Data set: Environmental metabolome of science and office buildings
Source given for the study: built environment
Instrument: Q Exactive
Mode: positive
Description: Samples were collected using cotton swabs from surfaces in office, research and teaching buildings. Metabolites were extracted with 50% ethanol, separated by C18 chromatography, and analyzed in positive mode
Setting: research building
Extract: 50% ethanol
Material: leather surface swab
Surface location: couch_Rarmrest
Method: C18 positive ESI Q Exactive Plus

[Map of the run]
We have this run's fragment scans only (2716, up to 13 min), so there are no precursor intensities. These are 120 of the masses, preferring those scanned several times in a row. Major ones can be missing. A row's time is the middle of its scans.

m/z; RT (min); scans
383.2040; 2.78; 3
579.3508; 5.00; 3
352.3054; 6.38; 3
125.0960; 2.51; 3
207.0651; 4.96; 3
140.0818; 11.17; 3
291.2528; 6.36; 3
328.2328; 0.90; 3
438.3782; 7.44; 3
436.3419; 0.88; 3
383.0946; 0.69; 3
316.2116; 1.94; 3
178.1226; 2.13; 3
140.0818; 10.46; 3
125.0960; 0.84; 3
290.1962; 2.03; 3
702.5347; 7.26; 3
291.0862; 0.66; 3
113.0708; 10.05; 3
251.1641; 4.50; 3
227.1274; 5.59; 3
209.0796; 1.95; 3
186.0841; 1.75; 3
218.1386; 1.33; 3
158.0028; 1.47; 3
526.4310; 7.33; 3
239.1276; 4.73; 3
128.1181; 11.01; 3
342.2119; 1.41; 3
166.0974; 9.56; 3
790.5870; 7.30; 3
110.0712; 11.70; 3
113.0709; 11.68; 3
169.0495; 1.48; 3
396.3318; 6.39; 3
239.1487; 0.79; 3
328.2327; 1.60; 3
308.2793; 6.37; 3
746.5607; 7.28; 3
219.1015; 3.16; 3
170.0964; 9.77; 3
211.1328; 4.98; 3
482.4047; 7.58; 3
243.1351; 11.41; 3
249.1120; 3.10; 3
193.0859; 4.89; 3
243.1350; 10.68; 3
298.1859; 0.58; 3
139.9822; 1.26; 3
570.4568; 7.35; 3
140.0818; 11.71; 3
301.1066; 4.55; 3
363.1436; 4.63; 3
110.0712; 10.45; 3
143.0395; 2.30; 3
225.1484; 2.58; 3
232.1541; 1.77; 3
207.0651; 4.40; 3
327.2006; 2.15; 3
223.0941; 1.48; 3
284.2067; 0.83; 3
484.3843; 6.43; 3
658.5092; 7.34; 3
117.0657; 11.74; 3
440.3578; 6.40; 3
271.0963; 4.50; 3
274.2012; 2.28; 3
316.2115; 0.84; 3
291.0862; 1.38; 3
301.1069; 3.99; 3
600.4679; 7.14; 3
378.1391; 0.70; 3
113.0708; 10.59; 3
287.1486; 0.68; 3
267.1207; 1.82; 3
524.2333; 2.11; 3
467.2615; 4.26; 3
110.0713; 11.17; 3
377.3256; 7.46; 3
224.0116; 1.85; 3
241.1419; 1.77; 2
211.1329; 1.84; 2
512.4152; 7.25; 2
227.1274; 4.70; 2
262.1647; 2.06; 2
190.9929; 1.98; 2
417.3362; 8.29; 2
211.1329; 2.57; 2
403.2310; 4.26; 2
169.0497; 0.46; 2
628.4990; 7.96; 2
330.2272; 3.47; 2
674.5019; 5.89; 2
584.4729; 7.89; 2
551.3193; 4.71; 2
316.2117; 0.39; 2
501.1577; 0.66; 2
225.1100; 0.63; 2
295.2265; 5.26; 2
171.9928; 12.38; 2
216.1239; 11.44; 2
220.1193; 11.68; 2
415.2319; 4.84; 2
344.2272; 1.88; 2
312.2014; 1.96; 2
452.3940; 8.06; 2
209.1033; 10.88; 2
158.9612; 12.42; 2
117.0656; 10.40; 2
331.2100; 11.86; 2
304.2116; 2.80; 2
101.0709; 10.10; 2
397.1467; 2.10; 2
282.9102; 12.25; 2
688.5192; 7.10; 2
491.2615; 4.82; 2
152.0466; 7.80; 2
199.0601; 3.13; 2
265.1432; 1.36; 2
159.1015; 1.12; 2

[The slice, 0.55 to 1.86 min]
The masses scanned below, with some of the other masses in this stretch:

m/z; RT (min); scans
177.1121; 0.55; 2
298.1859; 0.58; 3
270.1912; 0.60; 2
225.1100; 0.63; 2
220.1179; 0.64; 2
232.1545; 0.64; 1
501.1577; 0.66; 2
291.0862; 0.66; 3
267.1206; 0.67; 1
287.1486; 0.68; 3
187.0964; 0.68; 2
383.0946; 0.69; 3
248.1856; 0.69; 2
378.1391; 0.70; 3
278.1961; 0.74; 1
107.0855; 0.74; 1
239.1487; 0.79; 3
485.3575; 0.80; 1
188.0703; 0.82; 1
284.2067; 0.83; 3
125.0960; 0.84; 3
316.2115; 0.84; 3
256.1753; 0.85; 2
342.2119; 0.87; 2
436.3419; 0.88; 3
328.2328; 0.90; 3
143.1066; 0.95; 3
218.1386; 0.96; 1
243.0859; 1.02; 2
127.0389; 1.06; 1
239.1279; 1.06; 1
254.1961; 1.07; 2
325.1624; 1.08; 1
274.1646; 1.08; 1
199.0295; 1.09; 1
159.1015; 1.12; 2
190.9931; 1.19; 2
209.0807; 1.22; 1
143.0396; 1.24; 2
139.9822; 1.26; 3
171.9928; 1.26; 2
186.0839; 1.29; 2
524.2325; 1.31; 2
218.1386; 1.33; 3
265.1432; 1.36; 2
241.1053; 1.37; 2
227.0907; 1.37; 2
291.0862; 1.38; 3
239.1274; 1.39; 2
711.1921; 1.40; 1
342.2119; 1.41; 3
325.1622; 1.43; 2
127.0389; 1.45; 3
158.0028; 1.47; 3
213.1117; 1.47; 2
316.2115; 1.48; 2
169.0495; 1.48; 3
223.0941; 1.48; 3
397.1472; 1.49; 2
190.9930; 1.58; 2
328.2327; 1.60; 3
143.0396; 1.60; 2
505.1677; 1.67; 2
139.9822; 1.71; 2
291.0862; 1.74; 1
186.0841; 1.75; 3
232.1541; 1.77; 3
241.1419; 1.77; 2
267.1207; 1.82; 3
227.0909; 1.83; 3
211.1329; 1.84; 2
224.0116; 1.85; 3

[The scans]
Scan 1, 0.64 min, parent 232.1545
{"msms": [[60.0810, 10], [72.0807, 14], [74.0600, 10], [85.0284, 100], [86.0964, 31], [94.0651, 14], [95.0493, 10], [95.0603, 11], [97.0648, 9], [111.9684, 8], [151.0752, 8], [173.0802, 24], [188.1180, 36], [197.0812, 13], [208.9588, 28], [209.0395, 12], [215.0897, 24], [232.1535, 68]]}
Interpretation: Lipid: CAR 4:0 (C11H21NO4, [M+H]+).
Peak assignments:
  60.0810: C3H10N+
  72.0807: C4H10N+
  74.0600: C3H8NO+
  85.0284: C4H5O2+
  86.0964: C5H12N+
  94.0651: C6H8N+
  95.0493: C6H7O+
  97.0648: C6H9O+
  151.0752: C9H11O2+
  173.0802: C8H13O4+ (C3H9N lost)
  232.1535: C11H22NO4+ precursor

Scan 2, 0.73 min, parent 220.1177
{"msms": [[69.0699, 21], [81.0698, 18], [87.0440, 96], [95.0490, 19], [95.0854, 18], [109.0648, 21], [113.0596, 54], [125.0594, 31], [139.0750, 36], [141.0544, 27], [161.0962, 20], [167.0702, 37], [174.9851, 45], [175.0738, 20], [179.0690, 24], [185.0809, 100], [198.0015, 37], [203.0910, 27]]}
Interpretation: Ion C9H18NO5+, likely [M+NH4]+ of C9H14O5; structure open.
Peak assignments:
  69.0699: C5H9+
  81.0698: C6H9+
  87.0440: C4H7O2+
  95.0490: C6H7O+
  95.0854: C7H11+
  109.0648: C7H9O+
  113.0596: C6H9O2+
  125.0594: C7H9O2+
  139.0750: C8H11O2+
  141.0544: C7H9O3+
  167.0702: C9H11O3+ (2 H2O + NH3 lost)
  185.0809: C9H13O4+ (H2O + NH3 lost)
  203.0910: C9H15O5+ (NH3 lost)

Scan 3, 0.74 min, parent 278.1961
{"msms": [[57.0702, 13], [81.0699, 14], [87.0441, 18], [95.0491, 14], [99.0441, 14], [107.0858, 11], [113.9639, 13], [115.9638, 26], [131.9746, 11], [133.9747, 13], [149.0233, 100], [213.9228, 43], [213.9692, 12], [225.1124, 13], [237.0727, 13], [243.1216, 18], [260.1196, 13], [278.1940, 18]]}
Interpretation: Small ions: 87.0441 C4H7O2+, 57.0702 C4H9+.

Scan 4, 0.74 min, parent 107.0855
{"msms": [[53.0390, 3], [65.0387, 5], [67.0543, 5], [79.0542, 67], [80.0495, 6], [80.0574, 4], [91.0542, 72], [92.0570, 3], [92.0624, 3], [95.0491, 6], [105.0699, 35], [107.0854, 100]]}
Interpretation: The ion is C8H11+. Possibly formed in the source.
Peak assignments:
  65.0387: C5H5+ (C3H6 lost)
  67.0543: C5H7+ (C3H4 lost)
  79.0542: C6H7+ (C2H4 lost)
  91.0542: C7H7+ (CH4 lost)
  107.0854: C8H11+ precursor

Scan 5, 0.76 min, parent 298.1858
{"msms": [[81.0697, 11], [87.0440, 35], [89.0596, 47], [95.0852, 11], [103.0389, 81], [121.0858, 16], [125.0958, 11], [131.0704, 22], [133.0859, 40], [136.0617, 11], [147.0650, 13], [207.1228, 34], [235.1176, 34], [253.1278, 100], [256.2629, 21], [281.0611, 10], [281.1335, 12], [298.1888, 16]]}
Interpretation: Ion C12H28NO7+, likely [M+NH4]+ of C12H24O7; structure open.
Peak assignments:
  81.0697: C6H9+
  87.0440: C4H7O2+
  89.0596: C4H9O2+
  95.0852: C7H11+
  103.0389: C4H7O3+
  121.0858: C5H13O3+
  125.0958: C8H13O+
  131.0704: C6H11O3+
  133.0859: C6H13O3+
  147.0650: C6H11O4+
  207.1228: C9H19O5+ (C3H9NO2 lost)
  235.1176: C10H19O6+
  253.1278: C10H21O7+ (C2H7N lost)
  298.1888: C12H28NO7+ precursor

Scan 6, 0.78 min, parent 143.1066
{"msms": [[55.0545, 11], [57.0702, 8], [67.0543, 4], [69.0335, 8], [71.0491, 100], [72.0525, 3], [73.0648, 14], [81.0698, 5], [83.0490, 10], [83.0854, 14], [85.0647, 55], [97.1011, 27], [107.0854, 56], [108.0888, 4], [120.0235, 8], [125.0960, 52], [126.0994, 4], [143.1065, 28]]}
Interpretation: The ion is C8H15O2+.
Peak assignments:
  55.0545: C4H7+ (C4H8O2 lost)
  57.0702: C4H9+ (C4H6O2 lost)
  69.0335: C4H5O+ (C4H10O lost)
  71.0491: C4H7O+ (C4H8O lost)
  73.0648: C4H9O+ (C4H6O lost)
  81.0698: C6H9+ (C2H6O2 lost)
  83.0490: C5H7O+ (C3H8O lost)
  83.0854: C6H11+ (C2H4O2 lost)
  85.0647: C5H9O+ (C3H6O lost)
  97.1011: C7H13+ (CH2O2 lost)
  107.0854: C8H11+ (2 H2O lost)
  125.0960: C8H13O+ (H2O lost)
  143.1065: C8H15O2+ precursor

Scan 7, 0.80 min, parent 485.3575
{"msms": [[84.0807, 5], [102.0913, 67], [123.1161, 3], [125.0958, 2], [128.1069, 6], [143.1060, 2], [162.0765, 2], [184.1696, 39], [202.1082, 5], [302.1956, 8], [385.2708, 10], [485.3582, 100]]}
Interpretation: Ion C26H49N2O6+, likely [M+H]+ of C26H48N2O6; structure open. Likely class: Piperidines.
Possible structures for C26H48N2O6 [M+H]+ (probability):
  CC1(C)CC(OC(=O)CCC(=O)OC2CC(C)(C)N(CCO)C(C)(C)C2)CC(C)(C)N1CCO 0.49
  CCON1C(C)(C)CC(OC(=O)CCC(=O)OC2CC(C)(C)N(OCC)C(C)(C)C2)CC1(C)C 0.05
  none of these 0.46
Peak assignments:
  84.0807: C5H10N+
  102.0913: C5H12NO+
  128.1069: C7H14NO+
  184.1696: C11H22NO+
  202.1082: C9H16NO4+
  302.1956: C15H28NO5+
  385.2708: C20H37N2O5+
  485.3582: C26H49N2O6+ precursor

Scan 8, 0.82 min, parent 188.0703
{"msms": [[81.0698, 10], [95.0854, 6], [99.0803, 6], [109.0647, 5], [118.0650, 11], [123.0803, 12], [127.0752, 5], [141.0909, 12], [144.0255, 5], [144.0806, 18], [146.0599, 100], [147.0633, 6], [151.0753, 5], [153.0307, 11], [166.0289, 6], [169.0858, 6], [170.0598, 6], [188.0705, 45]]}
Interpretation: The ion is C11H10NO2+.
Peak assignments:
  118.0650: C8H8N+ (C3H2O2 lost)
  144.0806: C10H10N+ (CO2 lost)
  146.0599: C9H8NO+ (C2H2O lost)
  170.0598: C11H8NO+ (H2O lost)
  188.0705: C11H10NO2+ precursor

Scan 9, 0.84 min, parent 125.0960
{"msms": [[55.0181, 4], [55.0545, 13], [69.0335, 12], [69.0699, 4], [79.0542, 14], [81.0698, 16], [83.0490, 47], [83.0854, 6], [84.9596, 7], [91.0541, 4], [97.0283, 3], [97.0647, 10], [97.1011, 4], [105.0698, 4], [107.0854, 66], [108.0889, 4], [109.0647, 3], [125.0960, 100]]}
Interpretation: The ion is C8H13O+. Likely class: Organooxygen compounds. Possibly formed in the source.
Peak assignments:
  55.0181: C3H3O+ (C5H10 lost)
  55.0545: C4H7+ (C4H6O lost)
  69.0335: C4H5O+ (C4H8 lost)
  69.0699: C5H9+ (C3H4O lost)
  79.0542: C6H7+ (C2H6O lost)
  81.0698: C6H9+ (C2H4O lost)
  83.0490: C5H7O+ (C3H6 lost)
  83.0854: C6H11+ (C2H2O lost)
  91.0541: C7H7+
  97.0647: C6H9O+ (C2H4 lost)
  97.1011: C7H13+ (CO lost)
  107.0854: C8H11+ (H2O lost)
  109.0647: C7H9O+ (CH4 lost)
  125.0960: C8H13O+ precursor

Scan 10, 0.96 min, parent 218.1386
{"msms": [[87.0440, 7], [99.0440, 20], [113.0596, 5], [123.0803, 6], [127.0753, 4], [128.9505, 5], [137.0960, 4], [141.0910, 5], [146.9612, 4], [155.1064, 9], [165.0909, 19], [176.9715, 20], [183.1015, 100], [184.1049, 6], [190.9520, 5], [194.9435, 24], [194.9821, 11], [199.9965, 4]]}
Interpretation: Ion C10H20NO4+, likely [M+NH4]+ of C10H16O4; structure open.
Peak assignments:
  87.0440: C4H7O2+
  99.0440: C5H7O2+
  113.0596: C6H9O2+
  123.0803: C8H11O+
  127.0753: C7H11O2+ (C3H9NO2 lost)
  137.0960: C9H13O+
  141.0910: C8H13O2+ (C2H7NO2 lost)
  155.1064: C9H15O2+ (CH5NO2 lost)
  165.0909: C10H13O2+ (2 H2O + NH3 lost)
  183.1015: C10H15O3+ (H2O + NH3 lost)

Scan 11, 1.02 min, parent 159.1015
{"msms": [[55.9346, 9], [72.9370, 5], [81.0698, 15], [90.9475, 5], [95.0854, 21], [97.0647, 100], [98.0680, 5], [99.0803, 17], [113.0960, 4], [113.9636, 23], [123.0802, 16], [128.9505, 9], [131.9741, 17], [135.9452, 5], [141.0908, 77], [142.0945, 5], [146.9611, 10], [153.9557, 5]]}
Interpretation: Ion C8H15O3+, likely [M+H]+ of C8H14O3; structure open.
Peak assignments:
  81.0698: C6H9+ (C2H6O3 lost)
  95.0854: C7H11+ (CH2O2 + H2O lost)
  97.0647: C6H9O+ (C2H6O2 lost)
  99.0803: C6H11O+ (C2H4O2 lost)
  113.0960: C7H13O+ (CH2O2 lost)
  123.0802: C8H11O+ (2 H2O lost)
  141.0908: C8H13O2+ (H2O lost)

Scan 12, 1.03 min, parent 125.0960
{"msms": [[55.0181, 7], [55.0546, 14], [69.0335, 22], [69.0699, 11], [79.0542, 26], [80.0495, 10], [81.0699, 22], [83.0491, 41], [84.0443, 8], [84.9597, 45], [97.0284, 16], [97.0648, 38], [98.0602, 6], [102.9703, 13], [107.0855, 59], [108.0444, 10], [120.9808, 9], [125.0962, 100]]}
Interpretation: The ion is C8H13O+.
Peak assignments:
  55.0181: C3H3O+ (C5H10 lost)
  55.0546: C4H7+ (C4H6O lost)
  69.0335: C4H5O+ (C4H8 lost)
  69.0699: C5H9+ (C3H4O lost)
  79.0542: C6H7+ (C2H6O lost)
  81.0699: C6H9+ (C2H4O lost)
  83.0491: C5H7O+ (C3H6 lost)
  97.0648: C6H9O+ (C2H4 lost)
  107.0855: C8H11+ (H2O lost)
  125.0962: C8H13O+ precursor

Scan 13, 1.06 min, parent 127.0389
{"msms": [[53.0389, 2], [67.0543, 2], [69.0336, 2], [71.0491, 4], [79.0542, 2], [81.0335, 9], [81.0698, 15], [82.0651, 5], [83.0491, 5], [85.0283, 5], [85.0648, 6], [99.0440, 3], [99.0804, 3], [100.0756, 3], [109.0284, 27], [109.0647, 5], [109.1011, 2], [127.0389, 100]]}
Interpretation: The ion is C6H7O3+.
Peak assignments:
  53.0389: C4H5+ (C2H2O3 lost)
  69.0336: C4H5O+ (C2H2O2 lost)
  71.0491: C4H7O+ (C2O2 lost)
  81.0335: C5H5O+ (CH2O2 lost)
  83.0491: C5H7O+ (CO2 lost)
  85.0283: C4H5O2+ (C2H2O lost)
  99.0440: C5H7O2+ (CO lost)
  109.0284: C6H5O2+ (H2O lost)
  127.0389: C6H7O3+ precursor

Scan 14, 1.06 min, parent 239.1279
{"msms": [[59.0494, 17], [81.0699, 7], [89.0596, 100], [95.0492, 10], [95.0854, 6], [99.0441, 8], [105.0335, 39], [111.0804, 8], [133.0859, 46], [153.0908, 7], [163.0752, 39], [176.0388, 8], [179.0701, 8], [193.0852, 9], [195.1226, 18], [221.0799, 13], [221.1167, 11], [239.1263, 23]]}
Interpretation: Best ion formula, uncertain: C13H19O4+.
Peak assignments:
  59.0494: C3H7O+
  81.0699: C6H9+
  89.0596: C4H9O2+
  95.0492: C6H7O+
  95.0854: C7H11+
  99.0441: C5H7O2+
  105.0335: C7H5O+
  111.0804: C7H11O+
  133.0859: C6H13O3+
  153.0908: C9H13O2+ (C4H6O2 lost)
  163.0752: C10H11O2+ (C3H8O2 lost)
  179.0701: C10H11O3+ (C3H8O lost)
  193.0852: C11H13O3+ (C2H6O lost)
  221.1167: C13H17O3+ (H2O lost)
  239.1263: C13H19O4+ precursor

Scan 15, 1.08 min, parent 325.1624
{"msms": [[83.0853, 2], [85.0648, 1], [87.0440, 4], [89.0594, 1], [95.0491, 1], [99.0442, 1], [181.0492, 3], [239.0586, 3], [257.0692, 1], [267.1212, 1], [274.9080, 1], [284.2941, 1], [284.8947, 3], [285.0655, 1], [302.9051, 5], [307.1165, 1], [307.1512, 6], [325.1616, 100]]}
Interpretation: Ion C15H26NaO6+, likely [M+Na]+ of C15H26O6; structure open.
Peak assignments:
  83.0853: C6H11+
  85.0648: C5H9O+
  87.0440: C4H7O2+
  89.0594: C4H9O2+
  95.0491: C6H7O+
  99.0442: C5H7O2+
  307.1512: C15H24NaO5+ (H2O lost)
  325.1616: C15H26NaO6+ precursor

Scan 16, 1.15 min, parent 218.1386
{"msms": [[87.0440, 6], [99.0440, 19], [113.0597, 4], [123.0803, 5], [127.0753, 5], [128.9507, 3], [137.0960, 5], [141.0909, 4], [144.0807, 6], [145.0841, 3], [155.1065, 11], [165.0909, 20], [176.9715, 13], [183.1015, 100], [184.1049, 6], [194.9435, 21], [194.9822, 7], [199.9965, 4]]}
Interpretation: Ion C10H20NO4+, likely [M+NH4]+ of C10H16O4; structure open.
Peak assignments:
  87.0440: C4H7O2+
  99.0440: C5H7O2+
  113.0597: C6H9O2+
  123.0803: C8H11O+
  127.0753: C7H11O2+ (C3H9NO2 lost)
  137.0960: C9H13O+
  155.1065: C9H15O2+ (CH5NO2 lost)
  165.0909: C10H13O2+ (2 H2O + NH3 lost)
  183.1015: C10H15O3+ (H2O + NH3 lost)

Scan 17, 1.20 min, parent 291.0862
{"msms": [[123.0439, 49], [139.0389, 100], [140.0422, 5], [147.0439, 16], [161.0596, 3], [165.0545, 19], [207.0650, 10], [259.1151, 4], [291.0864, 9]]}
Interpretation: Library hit: epicatechin; C15H14O6; [M+H]+; Oc1cc(O)c2c(c1)OC(c1ccc(O)c(O)c1)C(O)C2. Alternative with the same formula: 3`,4,4`,5,7-Pentahydroxyflavan (Oc1cc(O)c2c(c1)OC(c1ccc(O)c(O)c1)CC2O).
Peak assignments:
  123.0439: C7H7O2+
  139.0389: C7H7O3+
  147.0439: C9H7O2+
  161.0596: C10H9O2+
  165.0545: C9H9O3+
  207.0650: C11H11O4+ (C4H4O2 lost)
  291.0864: C15H15O6+ precursor

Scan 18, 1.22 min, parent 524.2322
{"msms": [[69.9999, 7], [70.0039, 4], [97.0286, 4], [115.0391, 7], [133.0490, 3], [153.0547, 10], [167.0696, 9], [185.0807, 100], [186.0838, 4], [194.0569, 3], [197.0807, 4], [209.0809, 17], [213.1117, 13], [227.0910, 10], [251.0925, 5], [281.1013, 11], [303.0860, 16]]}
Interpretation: Ion C22H38NO13+, likely [M+NH4]+ of C22H34O13; structure open.
Peak assignments:
  97.0286: C5H5O2+
  115.0391: C5H7O3+
  153.0547: C8H9O3+
  167.0696: C9H11O3+
  185.0807: C9H13O4+
  197.0807: C10H13O4+
  209.0809: C11H13O4+
  213.1117: C11H17O4+
  227.0910: C11H15O5+
  281.1013: C14H17O6+

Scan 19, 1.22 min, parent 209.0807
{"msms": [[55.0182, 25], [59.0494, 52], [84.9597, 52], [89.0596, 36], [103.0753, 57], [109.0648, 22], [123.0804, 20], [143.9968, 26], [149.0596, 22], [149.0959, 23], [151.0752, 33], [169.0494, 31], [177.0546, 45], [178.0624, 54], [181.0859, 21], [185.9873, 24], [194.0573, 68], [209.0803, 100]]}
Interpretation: The ion is C11H13O4+.
Peak assignments:
  55.0182: C3H3O+
  59.0494: C3H7O+
  89.0596: C4H9O2+
  109.0648: C7H9O+
  123.0804: C8H11O+ (C3H2O3 lost)
  149.0596: C9H9O2+ (C2H4O2 lost)
  151.0752: C9H11O2+ (C2H2O2 lost)
  169.0494: C8H9O4+ (C3H4 lost)
  177.0546: C10H9O3+ (CH4O lost)
  178.0624: C10H10O3+•
  181.0859: C10H13O3+ (CO lost)
  194.0573: C10H10O4+•
  209.0803: C11H13O4+ precursor

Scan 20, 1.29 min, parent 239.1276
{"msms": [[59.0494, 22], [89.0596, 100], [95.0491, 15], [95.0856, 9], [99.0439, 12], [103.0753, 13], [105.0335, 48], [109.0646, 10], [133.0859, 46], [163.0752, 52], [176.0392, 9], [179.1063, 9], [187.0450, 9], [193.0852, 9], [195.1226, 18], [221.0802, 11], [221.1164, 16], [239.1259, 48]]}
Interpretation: Ion C13H19O4+, likely [M+H]+ of C13H18O4; structure open.
Peak assignments:
  59.0494: C3H7O+
  89.0596: C4H9O2+
  95.0491: C6H7O+
  95.0856: C7H11+
  99.0439: C5H7O2+
  103.0753: C5H11O2+
  105.0335: C7H5O+
  109.0646: C7H9O+
  133.0859: C6H13O3+
  163.0752: C10H11O2+ (C3H8O2 lost)
  179.1063: C11H15O2+ (C2H4O2 lost)
  193.0852: C11H13O3+ (C2H6O lost)
  221.1164: C13H17O3+ (H2O lost)
  239.1259: C13H19O4+ precursor

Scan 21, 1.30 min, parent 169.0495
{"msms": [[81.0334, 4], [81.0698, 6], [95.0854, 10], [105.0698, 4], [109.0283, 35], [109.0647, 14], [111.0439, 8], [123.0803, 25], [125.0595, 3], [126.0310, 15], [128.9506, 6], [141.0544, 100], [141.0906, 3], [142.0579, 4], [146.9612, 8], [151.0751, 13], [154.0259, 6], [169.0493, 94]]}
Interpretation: The ion is C8H9O4+.
Peak assignments:
  81.0334: C5H5O+ (C3H4O3 lost)
  81.0698: C6H9+ (C2O4 lost)
  109.0283: C6H5O2+ (C2H4O2 lost)
  111.0439: C6H7O2+ (C2H2O2 lost)
  126.0310: C6H6O3+•
  141.0544: C7H9O3+ (CO lost)
  169.0493: C8H9O4+ precursor

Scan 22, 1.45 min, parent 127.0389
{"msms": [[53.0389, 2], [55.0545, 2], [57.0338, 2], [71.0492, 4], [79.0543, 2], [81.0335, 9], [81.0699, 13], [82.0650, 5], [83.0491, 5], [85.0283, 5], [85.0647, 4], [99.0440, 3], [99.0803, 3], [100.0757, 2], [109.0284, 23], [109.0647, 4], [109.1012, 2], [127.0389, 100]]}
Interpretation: The ion is C6H7O3+.
Peak assignments:
  53.0389: C4H5+ (C2H2O3 lost)
  55.0545: C4H7+ (C2O3 lost)
  57.0338: C3H5O+ (C3H2O2 lost)
  71.0492: C4H7O+ (C2O2 lost)
  81.0335: C5H5O+ (CH2O2 lost)
  83.0491: C5H7O+ (CO2 lost)
  85.0283: C4H5O2+ (C2H2O lost)
  99.0440: C5H7O2+ (CO lost)
  109.0284: C6H5O2+ (H2O lost)
  127.0389: C6H7O3+ precursor

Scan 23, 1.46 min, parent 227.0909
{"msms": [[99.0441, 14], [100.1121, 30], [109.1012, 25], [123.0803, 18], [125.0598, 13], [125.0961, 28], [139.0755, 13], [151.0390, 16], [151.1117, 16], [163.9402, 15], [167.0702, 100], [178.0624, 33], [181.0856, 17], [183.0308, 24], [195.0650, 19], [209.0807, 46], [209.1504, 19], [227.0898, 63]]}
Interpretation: Best ion formula, uncertain: C11H15O5+.
Peak assignments:
  99.0441: C5H7O2+
  109.1012: C8H13+
  123.0803: C8H11O+
  125.0598: C7H9O2+
  125.0961: C8H13O+
  139.0755: C8H11O2+ (C3H4O3 lost)
  151.0390: C8H7O3+ (C3H8O2 lost)
  167.0702: C9H11O3+ (C2H4O2 lost)
  178.0624: C10H10O3+•
  181.0856: C10H13O3+ (CH2O2 lost)
  195.0650: C10H11O4+ (CH4O lost)
  209.0807: C11H13O4+ (H2O lost)
  227.0898: C11H15O5+ precursor

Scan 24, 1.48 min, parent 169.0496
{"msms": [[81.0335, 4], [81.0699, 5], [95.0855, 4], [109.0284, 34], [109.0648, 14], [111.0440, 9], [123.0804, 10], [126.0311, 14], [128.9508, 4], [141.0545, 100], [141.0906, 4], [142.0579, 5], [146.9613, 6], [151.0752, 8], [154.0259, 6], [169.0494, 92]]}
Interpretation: The ion is C8H9O4+.
Peak assignments:
  81.0335: C5H5O+ (C3H4O3 lost)
  81.0699: C6H9+ (C2O4 lost)
  109.0284: C6H5O2+ (C2H4O2 lost)
  111.0440: C6H7O2+ (C2H2O2 lost)
  126.0311: C6H6O3+•
  141.0545: C7H9O3+ (CO lost)
  169.0494: C8H9O4+ precursor

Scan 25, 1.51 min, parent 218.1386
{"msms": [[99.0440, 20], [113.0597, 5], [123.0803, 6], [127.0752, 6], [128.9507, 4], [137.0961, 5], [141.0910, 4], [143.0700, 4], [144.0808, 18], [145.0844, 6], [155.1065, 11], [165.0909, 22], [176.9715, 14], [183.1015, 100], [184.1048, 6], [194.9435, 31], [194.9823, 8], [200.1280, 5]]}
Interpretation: Ion C10H20NO4+, likely [M+NH4]+ of C10H16O4; structure open.
Peak assignments:
  99.0440: C5H7O2+
  113.0597: C6H9O2+
  123.0803: C8H11O+
  127.0752: C7H11O2+ (C3H9NO2 lost)
  137.0961: C9H13O+
  141.0910: C8H13O2+ (C2H7NO2 lost)
  143.0700: C7H11O3+ (C3H9NO lost)
  155.1065: C9H15O2+ (CH5NO2 lost)
  165.0909: C10H13O2+ (2 H2O + NH3 lost)
  183.1015: C10H15O3+ (H2O + NH3 lost)
  200.1280: C10H18NO3+ (H2O lost)

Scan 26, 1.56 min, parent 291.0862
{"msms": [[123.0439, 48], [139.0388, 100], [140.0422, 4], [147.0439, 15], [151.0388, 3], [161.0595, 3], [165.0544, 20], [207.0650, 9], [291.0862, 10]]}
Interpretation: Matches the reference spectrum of epicatechin. Formula C15H14O6, ion [M+H]+, structure Oc1cc(O)c2c(c1)OC(c1ccc(O)c(O)c1)C(O)C2. Alternative with the same formula: 3`,4,4`,5,7-Pentahydroxyflavan (Oc1cc(O)c2c(c1)OC(c1ccc(O)c(O)c1)CC2O).
Peak assignments:
  123.0439: C7H7O2+
  139.0388: C7H7O3+
  147.0439: C9H7O2+
  151.0388: C8H7O3+
  161.0595: C10H9O2+
  165.0544: C9H9O3+
  207.0650: C11H11O4+ (C4H4O2 lost)
  291.0862: C15H15O6+ precursor

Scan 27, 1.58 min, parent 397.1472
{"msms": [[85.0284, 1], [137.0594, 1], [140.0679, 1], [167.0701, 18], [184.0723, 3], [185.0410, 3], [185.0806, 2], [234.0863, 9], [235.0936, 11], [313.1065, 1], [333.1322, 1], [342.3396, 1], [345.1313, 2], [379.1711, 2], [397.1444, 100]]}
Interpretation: Ion C17H26NaO9+, likely [M+Na]+ of C17H26O9; structure open.
Possible structures for C17H26O9 [M+Na]+ (probability):
  Dihydrosyringin, COc1cc(CCCO)cc(OC)c1OC1OC(CO)C(O)C(O)C1O 0.23
  none of these 0.77
Peak assignments:
  85.0284: C4H5O2+
  167.0701: C9H11O3+
  185.0410: C6H10NaO5+
  185.0806: C9H13O4+
  234.0863: C11H15NaO4+•
  235.0936: C11H16NaO4+
  397.1444: C17H26NaO9+ precursor

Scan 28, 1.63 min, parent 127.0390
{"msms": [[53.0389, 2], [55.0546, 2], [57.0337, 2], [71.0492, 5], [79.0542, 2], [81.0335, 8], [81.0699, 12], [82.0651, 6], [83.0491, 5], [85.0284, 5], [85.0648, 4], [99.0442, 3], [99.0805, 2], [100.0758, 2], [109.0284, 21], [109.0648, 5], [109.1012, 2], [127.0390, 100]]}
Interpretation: The ion is C6H7O3+.
Peak assignments:
  53.0389: C4H5+ (C2H2O3 lost)
  55.0546: C4H7+ (C2O3 lost)
  57.0337: C3H5O+ (C3H2O2 lost)
  71.0492: C4H7O+ (C2O2 lost)
  81.0335: C5H5O+ (CH2O2 lost)
  83.0491: C5H7O+ (CO2 lost)
  85.0284: C4H5O2+ (C2H2O lost)
  99.0442: C5H7O2+ (CO lost)
  109.0284: C6H5O2+ (H2O lost)
  127.0390: C6H7O3+ precursor

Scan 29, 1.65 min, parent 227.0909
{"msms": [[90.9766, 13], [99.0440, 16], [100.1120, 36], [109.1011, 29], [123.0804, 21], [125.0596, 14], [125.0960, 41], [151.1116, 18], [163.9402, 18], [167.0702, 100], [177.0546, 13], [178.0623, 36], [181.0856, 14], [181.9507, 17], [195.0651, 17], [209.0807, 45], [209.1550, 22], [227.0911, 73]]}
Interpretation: Ion C11H15O5+, likely [M+H]+ of C11H14O5; structure open.
Peak assignments:
  99.0440: C5H7O2+
  109.1011: C8H13+
  123.0804: C8H11O+
  125.0596: C7H9O2+
  125.0960: C8H13O+
  167.0702: C9H11O3+ (C2H4O2 lost)
  177.0546: C10H9O3+
  178.0623: C10H10O3+•
  181.0856: C10H13O3+ (CH2O2 lost)
  195.0651: C10H11O4+ (CH4O lost)
  209.0807: C11H13O4+ (H2O lost)
  227.0911: C11H15O5+ precursor

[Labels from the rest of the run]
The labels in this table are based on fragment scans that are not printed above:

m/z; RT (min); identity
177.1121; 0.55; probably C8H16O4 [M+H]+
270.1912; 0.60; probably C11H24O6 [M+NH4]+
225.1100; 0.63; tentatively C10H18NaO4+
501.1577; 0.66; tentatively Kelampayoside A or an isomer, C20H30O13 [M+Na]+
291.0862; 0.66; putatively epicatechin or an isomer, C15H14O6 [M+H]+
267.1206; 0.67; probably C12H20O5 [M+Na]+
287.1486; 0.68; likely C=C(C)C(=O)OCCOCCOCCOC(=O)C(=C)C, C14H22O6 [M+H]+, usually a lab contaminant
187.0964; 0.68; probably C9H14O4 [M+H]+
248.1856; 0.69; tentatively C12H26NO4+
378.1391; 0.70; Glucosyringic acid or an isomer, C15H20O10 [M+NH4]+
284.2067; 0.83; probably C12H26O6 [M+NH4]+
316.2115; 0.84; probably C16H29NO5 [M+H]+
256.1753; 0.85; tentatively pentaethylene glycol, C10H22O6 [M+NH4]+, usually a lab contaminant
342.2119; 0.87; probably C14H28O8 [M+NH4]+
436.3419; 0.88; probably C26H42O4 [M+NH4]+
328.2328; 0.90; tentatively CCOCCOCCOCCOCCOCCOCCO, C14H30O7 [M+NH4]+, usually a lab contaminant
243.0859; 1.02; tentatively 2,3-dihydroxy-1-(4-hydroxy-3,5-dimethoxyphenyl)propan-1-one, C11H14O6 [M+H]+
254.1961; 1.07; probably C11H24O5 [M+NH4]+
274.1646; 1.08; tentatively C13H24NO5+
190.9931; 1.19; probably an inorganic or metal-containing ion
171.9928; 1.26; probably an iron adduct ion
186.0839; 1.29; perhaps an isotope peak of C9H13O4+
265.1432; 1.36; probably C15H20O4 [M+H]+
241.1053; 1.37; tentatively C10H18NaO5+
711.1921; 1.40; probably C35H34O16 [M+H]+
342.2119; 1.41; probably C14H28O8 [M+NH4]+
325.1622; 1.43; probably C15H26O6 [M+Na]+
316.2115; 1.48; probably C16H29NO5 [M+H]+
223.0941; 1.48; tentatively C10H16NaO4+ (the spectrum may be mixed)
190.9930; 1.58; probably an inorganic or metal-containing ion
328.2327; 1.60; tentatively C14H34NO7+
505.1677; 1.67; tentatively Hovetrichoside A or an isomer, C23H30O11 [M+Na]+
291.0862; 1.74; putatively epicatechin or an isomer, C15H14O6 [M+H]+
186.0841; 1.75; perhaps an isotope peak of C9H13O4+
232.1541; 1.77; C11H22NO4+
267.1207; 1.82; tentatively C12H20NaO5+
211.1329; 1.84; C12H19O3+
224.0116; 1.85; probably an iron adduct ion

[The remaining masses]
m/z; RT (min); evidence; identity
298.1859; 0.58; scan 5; probably C12H24O7 [M+NH4]+
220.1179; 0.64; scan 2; probably C9H14O5 [M+NH4]+
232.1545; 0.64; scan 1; CAR 4:0, C11H21NO4 [M+H]+
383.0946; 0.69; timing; probably [M+Na]+ of the molecule that gives 378.1391 (Glucosyringic acid or an isomer)
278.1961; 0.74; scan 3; not assigned
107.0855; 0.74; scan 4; C8H11+
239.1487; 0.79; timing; probably [M+H]+ of the molecule that gives 256.1753 (tentatively pentaethylene glycol), usually a lab contaminant
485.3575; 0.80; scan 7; probably C26H48N2O6 [M+H]+
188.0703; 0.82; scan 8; C11H10NO2+
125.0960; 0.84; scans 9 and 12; C8H13O+
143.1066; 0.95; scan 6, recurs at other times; C8H15O2+ (perhaps background, or a peak's tail)
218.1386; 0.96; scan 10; probably C10H16O4 [M+NH4]+
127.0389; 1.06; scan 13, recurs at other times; C6H7O3+ (perhaps background, or a peak's tail)
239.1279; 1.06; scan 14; tentatively C13H19O4+
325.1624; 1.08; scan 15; probably C15H26O6 [M+Na]+
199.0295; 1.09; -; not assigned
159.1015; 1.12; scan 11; probably C8H14O3 [M+H]+
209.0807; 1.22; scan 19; C11H13O4+
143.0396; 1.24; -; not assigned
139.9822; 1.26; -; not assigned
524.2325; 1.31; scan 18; probably C22H34O13 [M+NH4]+
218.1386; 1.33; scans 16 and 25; probably C10H16O4 [M+NH4]+
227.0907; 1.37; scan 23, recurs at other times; tentatively C11H15O5+ (perhaps background, or a peak's tail)
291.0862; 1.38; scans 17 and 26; putatively epicatechin or an isomer, C15H14O6 [M+H]+
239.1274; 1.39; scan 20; probably C13H18O4 [M+H]+
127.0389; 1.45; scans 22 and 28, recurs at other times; C6H7O3+ (perhaps background, or a peak's tail)
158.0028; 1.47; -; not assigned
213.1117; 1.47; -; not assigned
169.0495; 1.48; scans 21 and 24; C8H9O4+
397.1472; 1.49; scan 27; probably C17H26O9 [M+Na]+
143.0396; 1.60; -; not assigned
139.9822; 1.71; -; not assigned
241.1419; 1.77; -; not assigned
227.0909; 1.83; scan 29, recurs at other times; probably C11H14O5 [M+H]+ (perhaps background, or a peak's tail)

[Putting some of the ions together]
- At 0.70 min, 2 masses probably come from one molecule, Glucosyringic acid or an isomer (C15H20O10): 378.1391 [M+NH4]+ and 383.0946 [M+Na]+.
- At 0.85 min, 2 masses probably come from one molecule, tentatively pentaethylene glycol (C10H22O6), usually a lab contaminant: 256.1753 [M+NH4]+ and 239.1487 [M+H]+.